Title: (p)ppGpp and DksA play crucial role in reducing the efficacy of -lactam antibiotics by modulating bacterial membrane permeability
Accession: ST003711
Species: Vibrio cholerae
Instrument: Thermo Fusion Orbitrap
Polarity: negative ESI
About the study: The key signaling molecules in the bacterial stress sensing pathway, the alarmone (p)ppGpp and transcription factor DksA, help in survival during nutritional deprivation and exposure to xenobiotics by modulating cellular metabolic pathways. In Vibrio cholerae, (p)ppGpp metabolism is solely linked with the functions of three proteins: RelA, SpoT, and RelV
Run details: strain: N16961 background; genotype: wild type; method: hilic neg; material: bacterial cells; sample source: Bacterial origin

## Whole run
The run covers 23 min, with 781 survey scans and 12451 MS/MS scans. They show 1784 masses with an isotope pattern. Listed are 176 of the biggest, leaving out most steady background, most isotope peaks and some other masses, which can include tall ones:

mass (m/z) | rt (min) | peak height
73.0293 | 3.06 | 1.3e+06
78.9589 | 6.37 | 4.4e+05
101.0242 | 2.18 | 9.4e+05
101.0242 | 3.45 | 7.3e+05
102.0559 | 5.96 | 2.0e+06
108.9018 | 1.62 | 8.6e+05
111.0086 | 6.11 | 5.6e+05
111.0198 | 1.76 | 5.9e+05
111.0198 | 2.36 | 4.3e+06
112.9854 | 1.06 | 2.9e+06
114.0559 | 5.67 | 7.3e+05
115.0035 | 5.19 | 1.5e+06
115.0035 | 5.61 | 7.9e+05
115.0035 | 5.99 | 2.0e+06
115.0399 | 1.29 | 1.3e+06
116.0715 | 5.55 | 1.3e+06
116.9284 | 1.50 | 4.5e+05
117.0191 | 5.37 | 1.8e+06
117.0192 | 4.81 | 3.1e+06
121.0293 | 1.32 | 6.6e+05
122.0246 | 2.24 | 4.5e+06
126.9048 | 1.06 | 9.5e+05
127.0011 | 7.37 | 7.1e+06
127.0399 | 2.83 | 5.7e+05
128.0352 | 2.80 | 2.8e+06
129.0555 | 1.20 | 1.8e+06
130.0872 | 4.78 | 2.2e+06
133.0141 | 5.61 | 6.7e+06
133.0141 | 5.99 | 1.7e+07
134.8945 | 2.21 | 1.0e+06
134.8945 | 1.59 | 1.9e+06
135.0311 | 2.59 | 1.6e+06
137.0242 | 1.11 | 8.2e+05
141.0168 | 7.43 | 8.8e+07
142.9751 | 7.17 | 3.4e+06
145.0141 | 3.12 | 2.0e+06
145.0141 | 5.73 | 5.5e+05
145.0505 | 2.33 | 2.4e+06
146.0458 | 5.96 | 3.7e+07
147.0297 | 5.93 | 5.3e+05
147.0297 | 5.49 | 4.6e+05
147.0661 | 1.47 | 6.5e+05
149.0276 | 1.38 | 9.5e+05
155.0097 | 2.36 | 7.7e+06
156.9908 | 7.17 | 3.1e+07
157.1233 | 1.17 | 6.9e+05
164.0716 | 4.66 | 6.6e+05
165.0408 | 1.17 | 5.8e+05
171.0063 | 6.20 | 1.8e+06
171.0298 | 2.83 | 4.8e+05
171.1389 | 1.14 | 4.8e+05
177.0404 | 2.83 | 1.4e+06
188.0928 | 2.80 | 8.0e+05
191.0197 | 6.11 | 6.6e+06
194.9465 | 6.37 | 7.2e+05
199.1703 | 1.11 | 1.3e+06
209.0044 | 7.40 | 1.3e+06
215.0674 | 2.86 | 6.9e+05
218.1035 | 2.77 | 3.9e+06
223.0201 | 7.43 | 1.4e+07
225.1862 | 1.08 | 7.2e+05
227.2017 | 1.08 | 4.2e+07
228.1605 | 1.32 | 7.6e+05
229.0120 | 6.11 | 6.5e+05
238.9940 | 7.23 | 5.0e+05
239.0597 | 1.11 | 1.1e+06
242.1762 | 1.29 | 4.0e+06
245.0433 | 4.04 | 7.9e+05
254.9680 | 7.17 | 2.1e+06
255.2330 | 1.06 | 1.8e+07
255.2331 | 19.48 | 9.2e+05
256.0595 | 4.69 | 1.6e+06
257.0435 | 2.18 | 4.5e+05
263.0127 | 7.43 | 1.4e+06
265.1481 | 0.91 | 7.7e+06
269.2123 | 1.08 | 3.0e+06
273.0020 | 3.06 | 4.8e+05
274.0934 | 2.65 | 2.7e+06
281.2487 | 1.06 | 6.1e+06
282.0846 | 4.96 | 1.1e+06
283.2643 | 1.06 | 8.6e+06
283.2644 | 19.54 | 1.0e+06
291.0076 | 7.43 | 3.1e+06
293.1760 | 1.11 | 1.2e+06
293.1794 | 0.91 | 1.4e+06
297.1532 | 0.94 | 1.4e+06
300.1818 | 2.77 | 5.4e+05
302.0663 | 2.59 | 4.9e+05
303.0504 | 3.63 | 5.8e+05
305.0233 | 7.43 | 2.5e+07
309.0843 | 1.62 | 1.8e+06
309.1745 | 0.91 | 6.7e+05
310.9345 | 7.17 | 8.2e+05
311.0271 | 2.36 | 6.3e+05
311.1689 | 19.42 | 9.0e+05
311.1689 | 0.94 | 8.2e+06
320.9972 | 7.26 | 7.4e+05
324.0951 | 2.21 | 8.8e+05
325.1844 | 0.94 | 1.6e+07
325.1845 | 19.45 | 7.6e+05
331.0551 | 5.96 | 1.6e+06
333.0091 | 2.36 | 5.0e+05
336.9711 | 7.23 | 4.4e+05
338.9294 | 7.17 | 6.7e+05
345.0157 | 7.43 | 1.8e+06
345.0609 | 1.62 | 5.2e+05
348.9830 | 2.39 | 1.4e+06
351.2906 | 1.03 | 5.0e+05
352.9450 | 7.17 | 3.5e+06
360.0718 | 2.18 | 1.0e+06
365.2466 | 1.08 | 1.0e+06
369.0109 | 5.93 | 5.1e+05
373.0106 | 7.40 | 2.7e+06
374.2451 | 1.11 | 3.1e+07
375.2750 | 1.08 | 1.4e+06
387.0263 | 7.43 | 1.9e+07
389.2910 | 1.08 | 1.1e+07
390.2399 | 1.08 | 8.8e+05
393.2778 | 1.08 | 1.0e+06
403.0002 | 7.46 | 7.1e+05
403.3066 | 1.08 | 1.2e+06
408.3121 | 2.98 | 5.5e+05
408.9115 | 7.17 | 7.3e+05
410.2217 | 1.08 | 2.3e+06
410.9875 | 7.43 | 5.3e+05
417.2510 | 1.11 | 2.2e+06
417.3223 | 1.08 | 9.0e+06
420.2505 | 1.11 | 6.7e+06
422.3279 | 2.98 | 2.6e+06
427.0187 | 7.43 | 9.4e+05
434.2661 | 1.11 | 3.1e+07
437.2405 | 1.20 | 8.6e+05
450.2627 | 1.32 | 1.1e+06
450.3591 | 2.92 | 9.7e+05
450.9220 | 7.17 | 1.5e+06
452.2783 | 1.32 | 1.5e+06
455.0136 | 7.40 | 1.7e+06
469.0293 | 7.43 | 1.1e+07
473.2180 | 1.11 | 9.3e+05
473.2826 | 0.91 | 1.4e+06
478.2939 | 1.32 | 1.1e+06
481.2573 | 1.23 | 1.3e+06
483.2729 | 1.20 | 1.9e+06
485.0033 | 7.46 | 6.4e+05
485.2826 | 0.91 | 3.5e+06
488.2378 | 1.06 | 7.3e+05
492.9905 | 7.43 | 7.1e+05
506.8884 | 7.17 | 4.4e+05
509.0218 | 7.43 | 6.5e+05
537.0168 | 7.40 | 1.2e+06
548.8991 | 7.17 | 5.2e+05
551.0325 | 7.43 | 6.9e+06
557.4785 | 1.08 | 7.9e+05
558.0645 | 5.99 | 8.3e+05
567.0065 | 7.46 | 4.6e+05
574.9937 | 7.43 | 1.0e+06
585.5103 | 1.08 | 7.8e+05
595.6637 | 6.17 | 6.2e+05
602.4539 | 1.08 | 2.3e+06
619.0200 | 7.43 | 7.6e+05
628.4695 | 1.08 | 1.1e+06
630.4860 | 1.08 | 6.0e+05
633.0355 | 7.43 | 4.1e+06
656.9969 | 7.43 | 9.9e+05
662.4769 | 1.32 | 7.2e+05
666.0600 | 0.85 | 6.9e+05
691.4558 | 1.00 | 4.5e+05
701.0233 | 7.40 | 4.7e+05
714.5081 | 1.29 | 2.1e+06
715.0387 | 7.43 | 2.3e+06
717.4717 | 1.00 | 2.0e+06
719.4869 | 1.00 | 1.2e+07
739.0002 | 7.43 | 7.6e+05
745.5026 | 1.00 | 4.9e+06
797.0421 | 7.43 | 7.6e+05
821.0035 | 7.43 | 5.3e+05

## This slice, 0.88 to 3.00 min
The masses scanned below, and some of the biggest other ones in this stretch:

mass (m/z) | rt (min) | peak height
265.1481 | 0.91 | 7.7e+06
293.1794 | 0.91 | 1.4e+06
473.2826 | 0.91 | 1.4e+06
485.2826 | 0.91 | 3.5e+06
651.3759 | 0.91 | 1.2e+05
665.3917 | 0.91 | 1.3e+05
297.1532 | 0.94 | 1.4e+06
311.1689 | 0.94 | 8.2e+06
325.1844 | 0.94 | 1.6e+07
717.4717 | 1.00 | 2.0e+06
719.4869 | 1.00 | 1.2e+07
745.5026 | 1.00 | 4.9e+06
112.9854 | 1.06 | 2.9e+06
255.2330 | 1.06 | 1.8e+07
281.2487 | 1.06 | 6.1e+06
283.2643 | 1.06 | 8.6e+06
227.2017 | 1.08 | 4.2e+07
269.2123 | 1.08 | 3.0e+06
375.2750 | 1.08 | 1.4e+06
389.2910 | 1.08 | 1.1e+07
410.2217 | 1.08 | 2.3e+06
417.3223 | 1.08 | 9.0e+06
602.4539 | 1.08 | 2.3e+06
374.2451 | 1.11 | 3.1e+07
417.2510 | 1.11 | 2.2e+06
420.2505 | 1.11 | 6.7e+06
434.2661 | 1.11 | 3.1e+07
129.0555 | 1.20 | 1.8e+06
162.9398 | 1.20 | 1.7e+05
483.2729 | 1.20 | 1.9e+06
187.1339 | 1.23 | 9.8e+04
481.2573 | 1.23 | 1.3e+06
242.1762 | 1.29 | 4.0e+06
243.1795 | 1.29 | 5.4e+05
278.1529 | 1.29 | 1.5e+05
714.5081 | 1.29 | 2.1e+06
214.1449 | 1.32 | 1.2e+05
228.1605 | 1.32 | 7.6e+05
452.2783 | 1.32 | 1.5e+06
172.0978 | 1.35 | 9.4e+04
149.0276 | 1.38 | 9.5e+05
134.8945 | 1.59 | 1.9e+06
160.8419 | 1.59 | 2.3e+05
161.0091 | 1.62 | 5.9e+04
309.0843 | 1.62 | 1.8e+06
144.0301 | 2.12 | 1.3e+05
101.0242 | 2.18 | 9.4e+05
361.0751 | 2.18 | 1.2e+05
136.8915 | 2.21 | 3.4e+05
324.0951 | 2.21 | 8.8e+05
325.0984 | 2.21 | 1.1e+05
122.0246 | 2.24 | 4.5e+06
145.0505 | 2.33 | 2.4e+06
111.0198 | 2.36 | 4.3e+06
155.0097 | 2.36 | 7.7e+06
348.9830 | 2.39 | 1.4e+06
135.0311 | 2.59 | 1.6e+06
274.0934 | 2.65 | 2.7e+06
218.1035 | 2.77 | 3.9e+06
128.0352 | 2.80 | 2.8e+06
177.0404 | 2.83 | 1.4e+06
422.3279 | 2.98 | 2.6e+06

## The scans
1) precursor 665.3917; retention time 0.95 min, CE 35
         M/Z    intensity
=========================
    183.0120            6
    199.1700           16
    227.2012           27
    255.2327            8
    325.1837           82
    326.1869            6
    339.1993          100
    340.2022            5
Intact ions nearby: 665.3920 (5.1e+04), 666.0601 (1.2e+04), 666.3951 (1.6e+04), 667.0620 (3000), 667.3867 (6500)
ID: Ranked ion formulas (unconfirmed): C27H62N4O10PS-, score 0.22.

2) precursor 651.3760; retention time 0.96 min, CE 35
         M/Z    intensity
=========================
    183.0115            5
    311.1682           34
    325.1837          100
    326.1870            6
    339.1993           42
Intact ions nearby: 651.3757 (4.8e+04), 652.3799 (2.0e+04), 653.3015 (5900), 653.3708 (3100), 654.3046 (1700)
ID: Composition C36H59O6S2-; not identified further. Likely class: Benzene and substituted derivatives. This ion alone may not settle the call.
Assigned peaks: m/z 339.1993 C19H31O3S- | m/z 325.1837 C18H29O3S- | m/z 311.1682 C17H27O3S- | m/z 183.0115 C8H7O3S-

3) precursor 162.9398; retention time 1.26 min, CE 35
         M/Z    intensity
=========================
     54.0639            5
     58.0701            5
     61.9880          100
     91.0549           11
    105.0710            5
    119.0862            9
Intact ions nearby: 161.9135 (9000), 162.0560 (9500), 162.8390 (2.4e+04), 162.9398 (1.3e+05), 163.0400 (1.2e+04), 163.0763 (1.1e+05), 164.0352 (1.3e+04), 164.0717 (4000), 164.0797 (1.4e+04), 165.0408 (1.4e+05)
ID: Unknown. The spectrum may be mixed.

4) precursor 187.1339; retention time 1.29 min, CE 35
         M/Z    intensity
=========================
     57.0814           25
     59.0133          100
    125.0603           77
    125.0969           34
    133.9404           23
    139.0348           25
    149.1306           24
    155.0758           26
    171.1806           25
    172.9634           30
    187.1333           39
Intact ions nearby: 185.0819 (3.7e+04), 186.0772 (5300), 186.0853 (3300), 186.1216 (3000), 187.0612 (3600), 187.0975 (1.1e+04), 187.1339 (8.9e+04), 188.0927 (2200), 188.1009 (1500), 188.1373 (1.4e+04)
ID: C10H19O3-; most likely C10H20O3 as [M-H]-. No structure assigned.
Assigned peaks: m/z 187.1333 C10H19O3- (precursor) | m/z 125.0969 C8H13O- | m/z 125.0603 C7H9O2- | m/z 59.0133 C2H3O2-
Ranked candidates for C10H20O3 [M-H]-: 3-Hydroxydecanoic acid, CCCCCCCC(O)CC(=O)O 0.45 | not listed 0.55

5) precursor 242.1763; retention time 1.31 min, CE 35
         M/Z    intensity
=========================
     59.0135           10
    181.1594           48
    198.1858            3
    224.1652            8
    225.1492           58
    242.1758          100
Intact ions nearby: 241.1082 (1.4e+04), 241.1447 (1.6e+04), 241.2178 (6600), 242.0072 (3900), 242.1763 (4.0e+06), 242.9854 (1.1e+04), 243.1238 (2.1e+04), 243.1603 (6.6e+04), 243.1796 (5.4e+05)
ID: Composition C13H24NO3-; not identified further.
Assigned peaks: m/z 242.1758 C13H24NO3- (precursor) | m/z 225.1492 C13H21O3- | m/z 224.1652 C13H22NO2- | m/z 198.1858 C12H24NO- | m/z 181.1594 C12H21O- | m/z 59.0135 C2H3O2-

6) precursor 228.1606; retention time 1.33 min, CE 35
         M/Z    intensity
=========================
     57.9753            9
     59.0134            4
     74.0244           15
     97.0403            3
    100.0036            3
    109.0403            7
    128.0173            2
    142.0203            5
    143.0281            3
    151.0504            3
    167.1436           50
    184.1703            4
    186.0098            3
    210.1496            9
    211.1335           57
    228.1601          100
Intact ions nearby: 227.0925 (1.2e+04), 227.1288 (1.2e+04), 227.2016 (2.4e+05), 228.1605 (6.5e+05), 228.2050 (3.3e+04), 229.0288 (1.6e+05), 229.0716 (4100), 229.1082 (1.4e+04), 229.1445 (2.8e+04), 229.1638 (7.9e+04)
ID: C12H22NO3-; most likely C12H23NO3 as [M-H]-. No structure assigned.
Assigned peaks: m/z 228.1601 C12H22NO3- (precursor) | m/z 211.1335 C12H19O3- | m/z 210.1496 C12H20NO2- | m/z 184.1703 C11H22NO- | m/z 167.1436 C11H19O- | m/z 100.0036 C3H2NO3- | m/z 74.0244 C2H4NO2- | m/z 59.0134 C2H3O2-
Ranked candidates for C12H23NO3 [M-H]-: 12-amino-12-oxododecanoic acid, NC(=O)CCCCCCCCCCC(=O)O (in silico) 0.17 | not listed 0.83

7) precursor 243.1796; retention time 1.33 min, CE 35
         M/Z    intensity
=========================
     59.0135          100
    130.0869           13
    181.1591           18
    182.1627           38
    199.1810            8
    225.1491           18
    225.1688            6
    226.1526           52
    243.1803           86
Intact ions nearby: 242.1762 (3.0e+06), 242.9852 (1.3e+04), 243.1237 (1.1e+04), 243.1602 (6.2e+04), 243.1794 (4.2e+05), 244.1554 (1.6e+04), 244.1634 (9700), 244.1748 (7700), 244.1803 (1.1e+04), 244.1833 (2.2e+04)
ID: C13H24NO3-; most likely C13H25NO3 as [M-H]-. No structure assigned. The selected precursor is its M+1 isotope peak.

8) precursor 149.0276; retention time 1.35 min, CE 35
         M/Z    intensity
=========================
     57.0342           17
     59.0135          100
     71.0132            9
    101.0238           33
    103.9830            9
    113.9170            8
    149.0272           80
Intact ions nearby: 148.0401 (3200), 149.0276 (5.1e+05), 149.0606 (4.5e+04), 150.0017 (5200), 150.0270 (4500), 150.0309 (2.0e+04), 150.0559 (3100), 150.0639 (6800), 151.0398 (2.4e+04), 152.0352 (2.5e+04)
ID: Composition C5H9O3S-; not identified further.
Assigned peaks: m/z 149.0272 C5H9O3S- (precursor) | m/z 101.0238 C4H5O3- | m/z 71.0132 C3H3O2- | m/z 59.0135 C2H3O2- | m/z 57.0342 C3H5O-

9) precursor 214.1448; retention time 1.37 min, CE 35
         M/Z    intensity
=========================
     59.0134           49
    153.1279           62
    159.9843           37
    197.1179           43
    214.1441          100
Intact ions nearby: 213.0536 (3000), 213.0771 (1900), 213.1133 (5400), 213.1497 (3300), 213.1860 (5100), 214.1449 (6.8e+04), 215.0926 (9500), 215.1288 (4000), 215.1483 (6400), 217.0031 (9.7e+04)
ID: C11H20NO3-; most likely C11H21NO3 as [M-H]-. No structure assigned.
Assigned peaks: m/z 214.1441 C11H20NO3- (precursor) | m/z 197.1179 C11H17O3- | m/z 153.1279 C10H17O- | m/z 59.0134 C2H3O2-

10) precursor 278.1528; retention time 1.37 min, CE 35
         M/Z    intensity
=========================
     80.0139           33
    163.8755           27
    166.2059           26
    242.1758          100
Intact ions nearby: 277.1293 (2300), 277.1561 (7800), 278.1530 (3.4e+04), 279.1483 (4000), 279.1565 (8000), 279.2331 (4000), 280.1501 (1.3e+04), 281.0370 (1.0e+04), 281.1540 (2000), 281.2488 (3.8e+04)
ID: C13H25ClNO3-; most likely C13H25NO3 as [M+Cl]-. No structure assigned. This ion alone may not settle the call.
Assigned peaks: m/z 242.1758 C13H24NO3- | m/z 80.0139 C4H2NO-

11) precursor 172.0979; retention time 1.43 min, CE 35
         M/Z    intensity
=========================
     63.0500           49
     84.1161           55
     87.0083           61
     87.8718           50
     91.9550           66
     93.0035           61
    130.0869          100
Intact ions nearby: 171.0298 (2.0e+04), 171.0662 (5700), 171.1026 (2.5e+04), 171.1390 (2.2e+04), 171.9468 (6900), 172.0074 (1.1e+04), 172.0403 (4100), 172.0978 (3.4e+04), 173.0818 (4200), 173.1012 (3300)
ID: C8H14NO3-; most likely C8H15NO3 as [M-H]-. No structure assigned. Some main peaks are unassigned, so the spectrum may be mixed.

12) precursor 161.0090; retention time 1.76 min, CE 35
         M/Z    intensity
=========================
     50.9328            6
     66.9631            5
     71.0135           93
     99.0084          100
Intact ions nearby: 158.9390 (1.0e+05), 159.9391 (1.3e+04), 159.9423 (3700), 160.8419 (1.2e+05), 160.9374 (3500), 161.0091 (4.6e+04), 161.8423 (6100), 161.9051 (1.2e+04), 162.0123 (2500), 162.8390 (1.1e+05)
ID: Composition C5H5O6-; not identified further.
Assigned peaks: m/z 99.0084 C4H3O3- | m/z 71.0135 C3H3O2-

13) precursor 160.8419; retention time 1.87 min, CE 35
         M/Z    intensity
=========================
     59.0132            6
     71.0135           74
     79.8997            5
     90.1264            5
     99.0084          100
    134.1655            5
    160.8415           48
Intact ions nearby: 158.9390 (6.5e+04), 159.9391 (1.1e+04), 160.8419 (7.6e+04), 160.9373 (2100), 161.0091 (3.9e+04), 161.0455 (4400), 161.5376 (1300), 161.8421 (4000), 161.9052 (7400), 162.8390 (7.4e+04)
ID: No confident match or formula.

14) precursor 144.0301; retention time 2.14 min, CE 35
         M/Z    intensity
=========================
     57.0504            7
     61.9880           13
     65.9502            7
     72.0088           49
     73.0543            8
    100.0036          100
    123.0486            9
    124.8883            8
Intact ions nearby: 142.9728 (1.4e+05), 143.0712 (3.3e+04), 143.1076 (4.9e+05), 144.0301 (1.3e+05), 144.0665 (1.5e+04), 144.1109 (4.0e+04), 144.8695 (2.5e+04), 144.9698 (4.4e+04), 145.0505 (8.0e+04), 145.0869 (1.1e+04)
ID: Composition C5H6NO4-; not identified further.
Assigned peaks: m/z 100.0036 C3H2NO3- | m/z 72.0088 C2H2NO2-

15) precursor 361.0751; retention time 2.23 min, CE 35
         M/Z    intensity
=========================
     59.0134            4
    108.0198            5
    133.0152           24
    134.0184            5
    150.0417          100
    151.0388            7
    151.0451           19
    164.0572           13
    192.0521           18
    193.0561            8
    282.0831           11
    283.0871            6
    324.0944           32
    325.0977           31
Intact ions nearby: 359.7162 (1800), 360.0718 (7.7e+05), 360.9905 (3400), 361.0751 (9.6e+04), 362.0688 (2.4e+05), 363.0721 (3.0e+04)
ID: C12H15ClN5O6-; most likely C12H15N5O6 as [M+Cl]-. No structure assigned. The selected precursor is its M+1 isotope peak.

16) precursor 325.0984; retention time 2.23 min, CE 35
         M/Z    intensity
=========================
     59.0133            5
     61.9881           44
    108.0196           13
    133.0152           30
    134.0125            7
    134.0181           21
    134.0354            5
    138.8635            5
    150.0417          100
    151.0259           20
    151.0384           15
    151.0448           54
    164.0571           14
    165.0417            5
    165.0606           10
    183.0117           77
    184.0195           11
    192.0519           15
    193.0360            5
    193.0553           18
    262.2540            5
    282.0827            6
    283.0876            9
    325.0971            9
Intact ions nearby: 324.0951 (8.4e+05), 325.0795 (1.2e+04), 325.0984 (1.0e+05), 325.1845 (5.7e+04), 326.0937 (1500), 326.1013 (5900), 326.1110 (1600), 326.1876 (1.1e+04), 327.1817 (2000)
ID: Composition C12H14N5O6-; not identified further. Likely class: Purine nucleosides. The selected precursor is its M+1 isotope peak.

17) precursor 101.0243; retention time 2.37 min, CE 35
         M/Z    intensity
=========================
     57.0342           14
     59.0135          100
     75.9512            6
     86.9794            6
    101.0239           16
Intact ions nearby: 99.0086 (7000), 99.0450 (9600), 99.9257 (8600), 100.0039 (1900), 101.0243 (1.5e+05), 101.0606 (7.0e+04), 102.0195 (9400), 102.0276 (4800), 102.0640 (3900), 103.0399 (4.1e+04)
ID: Best ion formula, uncertain: C4H5O3-.
Assigned peaks: m/z 101.0239 C4H5O3- (precursor) | m/z 59.0135 C2H3O2- | m/z 57.0342 C3H5O-

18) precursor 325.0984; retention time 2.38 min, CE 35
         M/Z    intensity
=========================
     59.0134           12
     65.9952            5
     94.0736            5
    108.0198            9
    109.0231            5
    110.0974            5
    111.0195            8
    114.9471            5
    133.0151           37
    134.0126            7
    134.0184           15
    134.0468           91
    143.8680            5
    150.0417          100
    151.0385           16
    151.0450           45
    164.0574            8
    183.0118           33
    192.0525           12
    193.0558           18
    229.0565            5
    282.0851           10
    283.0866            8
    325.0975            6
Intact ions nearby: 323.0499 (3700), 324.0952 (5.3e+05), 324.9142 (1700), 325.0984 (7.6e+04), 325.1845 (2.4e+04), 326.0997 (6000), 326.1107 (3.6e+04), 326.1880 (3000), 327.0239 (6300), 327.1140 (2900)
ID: C12H14N5O6-; most likely C12H15N5O6 as [M-H]-. No structure assigned. The selected precursor is its M+1 isotope peak.

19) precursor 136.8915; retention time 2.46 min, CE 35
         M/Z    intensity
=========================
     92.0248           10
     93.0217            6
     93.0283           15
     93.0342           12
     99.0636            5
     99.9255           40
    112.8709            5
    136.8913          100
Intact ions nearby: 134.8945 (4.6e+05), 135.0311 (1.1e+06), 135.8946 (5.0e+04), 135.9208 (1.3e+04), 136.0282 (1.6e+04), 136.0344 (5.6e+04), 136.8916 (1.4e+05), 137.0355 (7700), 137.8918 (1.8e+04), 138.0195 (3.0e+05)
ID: Reads as inorganic or metal-containing ion. A better scan would help confirm this.

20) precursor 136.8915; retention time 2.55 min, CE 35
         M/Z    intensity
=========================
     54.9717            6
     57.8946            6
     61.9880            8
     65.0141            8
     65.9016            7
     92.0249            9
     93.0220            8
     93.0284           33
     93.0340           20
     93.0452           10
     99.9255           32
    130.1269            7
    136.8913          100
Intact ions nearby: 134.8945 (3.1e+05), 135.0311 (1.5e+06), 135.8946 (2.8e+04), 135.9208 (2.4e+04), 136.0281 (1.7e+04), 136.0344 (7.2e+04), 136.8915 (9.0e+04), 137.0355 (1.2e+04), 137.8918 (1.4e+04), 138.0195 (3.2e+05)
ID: Reads as inorganic or metal-containing ion. A better scan would help confirm this.

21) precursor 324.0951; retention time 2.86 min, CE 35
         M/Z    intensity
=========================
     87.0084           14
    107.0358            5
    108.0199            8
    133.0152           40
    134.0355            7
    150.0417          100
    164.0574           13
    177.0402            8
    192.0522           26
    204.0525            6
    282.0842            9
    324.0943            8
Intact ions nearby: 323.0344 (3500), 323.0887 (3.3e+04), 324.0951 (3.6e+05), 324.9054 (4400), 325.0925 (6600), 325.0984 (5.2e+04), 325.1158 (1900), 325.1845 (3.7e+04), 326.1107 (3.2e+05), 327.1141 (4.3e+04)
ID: Composition C12H14N5O6-; not identified further.
Assigned peaks: m/z 324.0943 C12H14N5O6- (precursor) | m/z 282.0842 C10H12N5O5- | m/z 204.0525 C8H6N5O2- | m/z 192.0522 C7H6N5O2- | m/z 164.0574 C6H6N5O- | m/z 150.0417 C5H4N5O- | m/z 134.0355 C6H4N3O- | m/z 108.0199 C4H2N3O- | m/z 107.0358 C4H3N4- | m/z 87.0084 C3H3O3-

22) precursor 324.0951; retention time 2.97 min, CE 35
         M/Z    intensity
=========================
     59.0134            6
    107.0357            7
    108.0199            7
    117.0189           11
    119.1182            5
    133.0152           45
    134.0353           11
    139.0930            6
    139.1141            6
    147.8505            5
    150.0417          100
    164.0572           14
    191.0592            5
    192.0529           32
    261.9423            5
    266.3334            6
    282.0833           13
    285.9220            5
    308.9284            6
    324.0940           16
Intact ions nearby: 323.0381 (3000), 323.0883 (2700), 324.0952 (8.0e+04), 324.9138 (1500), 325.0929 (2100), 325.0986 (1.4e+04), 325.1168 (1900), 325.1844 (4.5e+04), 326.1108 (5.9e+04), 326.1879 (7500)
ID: C12H14N5O6-; most likely C12H15N5O6 as [M-H]-. No structure assigned.
Assigned peaks: m/z 324.0940 C12H14N5O6- (precursor) | m/z 282.0833 C10H12N5O5- | m/z 192.0529 C7H6N5O2- | m/z 164.0572 C6H6N5O- | m/z 150.0417 C5H4N5O- | m/z 134.0353 C6H4N3O- | m/z 117.0189 C4H5O4- | m/z 108.0199 C4H2N3O- | m/z 107.0357 C4H3N4- | m/z 59.0134 C2H3O2-
Ranked candidates for C12H15N5O6 [M-H]-: CC(=O)NC1=NC(=O)C2N=CN(C3OC(CO)C(O)C3O)C2=N1 0.24 | CC(=O)OCC1OC(n2cnc3c(=O)[nH]c(N)nc32)C(O)C1O 0.04 | not listed 0.72

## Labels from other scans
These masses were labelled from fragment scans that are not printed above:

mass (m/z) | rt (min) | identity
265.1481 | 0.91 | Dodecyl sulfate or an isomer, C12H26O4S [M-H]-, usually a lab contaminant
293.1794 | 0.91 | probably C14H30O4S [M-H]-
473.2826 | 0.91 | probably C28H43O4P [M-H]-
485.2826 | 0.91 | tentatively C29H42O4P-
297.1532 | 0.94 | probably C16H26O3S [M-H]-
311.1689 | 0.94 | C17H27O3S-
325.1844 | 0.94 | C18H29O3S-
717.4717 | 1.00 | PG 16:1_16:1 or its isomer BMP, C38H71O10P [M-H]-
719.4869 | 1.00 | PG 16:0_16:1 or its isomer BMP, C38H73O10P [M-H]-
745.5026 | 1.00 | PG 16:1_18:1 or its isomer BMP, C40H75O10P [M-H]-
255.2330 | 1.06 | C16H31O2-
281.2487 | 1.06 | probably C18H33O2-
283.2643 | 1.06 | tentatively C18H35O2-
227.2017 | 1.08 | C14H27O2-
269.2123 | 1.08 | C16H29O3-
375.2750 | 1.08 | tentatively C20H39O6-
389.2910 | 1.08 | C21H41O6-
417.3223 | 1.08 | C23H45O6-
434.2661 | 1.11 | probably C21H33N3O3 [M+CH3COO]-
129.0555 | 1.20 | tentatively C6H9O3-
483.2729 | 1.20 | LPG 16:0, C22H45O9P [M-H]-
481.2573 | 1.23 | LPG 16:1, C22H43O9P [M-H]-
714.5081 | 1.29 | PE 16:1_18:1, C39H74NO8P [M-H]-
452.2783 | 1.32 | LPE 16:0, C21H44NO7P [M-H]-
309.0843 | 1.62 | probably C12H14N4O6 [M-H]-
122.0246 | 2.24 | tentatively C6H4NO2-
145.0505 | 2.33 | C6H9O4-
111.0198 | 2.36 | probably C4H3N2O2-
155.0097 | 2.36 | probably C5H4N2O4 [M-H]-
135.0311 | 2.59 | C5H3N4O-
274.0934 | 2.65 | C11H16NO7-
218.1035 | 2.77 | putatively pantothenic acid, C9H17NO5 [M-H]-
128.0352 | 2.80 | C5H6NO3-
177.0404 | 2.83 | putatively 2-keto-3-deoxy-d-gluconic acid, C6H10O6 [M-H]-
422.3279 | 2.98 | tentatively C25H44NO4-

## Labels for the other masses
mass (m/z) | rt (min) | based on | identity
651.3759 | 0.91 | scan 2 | probably C36H59O6S2-
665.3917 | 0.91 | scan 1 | not assigned
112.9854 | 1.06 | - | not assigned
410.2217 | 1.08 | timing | probably [M+Cl]- of the molecule that gives 434.2661 (C21H33N3O3)
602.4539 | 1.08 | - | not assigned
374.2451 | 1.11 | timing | probably [M-H]- of the molecule that gives 434.2661 (C21H33N3O3)
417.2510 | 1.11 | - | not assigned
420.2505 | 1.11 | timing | probably [M+HCOO]- of the molecule that gives 434.2661 (C21H33N3O3)
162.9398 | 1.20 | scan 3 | not assigned
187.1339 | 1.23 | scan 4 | probably C10H20O3 [M-H]-
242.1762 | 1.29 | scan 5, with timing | probably [M-H]- of the molecule that gives 278.1529 (C13H25NO3)
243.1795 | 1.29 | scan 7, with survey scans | probably an isotope peak of 242.1762
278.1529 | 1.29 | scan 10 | probably C13H25NO3 [M+Cl]-
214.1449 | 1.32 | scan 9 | probably C11H21NO3 [M-H]-
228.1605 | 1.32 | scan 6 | probably C12H23NO3 [M-H]-
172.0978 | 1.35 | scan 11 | probably C8H15NO3 [M-H]- (the spectrum may be mixed)
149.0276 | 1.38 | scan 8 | C5H9O3S-
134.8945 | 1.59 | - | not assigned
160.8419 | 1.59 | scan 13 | not assigned
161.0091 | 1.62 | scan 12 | C5H5O6-
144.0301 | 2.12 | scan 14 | C5H6NO4-
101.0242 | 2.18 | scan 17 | tentatively C4H5O3-
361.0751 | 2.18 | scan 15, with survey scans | probably an isotope peak of 360.0718
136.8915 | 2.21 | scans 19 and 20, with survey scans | probably an isotope peak of 134.8945
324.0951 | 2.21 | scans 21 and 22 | probably C12H15N5O6 [M-H]-
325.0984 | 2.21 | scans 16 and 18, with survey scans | probably an isotope peak of 324.0951
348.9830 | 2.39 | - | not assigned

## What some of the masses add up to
- At 1.11 min, 4 masses probably come from one molecule, C21H33N3O3: 434.2661 [M+CH3COO]-, 374.2451 [M-H]-, 420.2505 [M+HCOO]- and 410.2217 [M+Cl]-.
- At 1.29 min, 2 masses probably come from one molecule, C13H25NO3: 278.1529 [M+Cl]- and 242.1762 [M-H]-.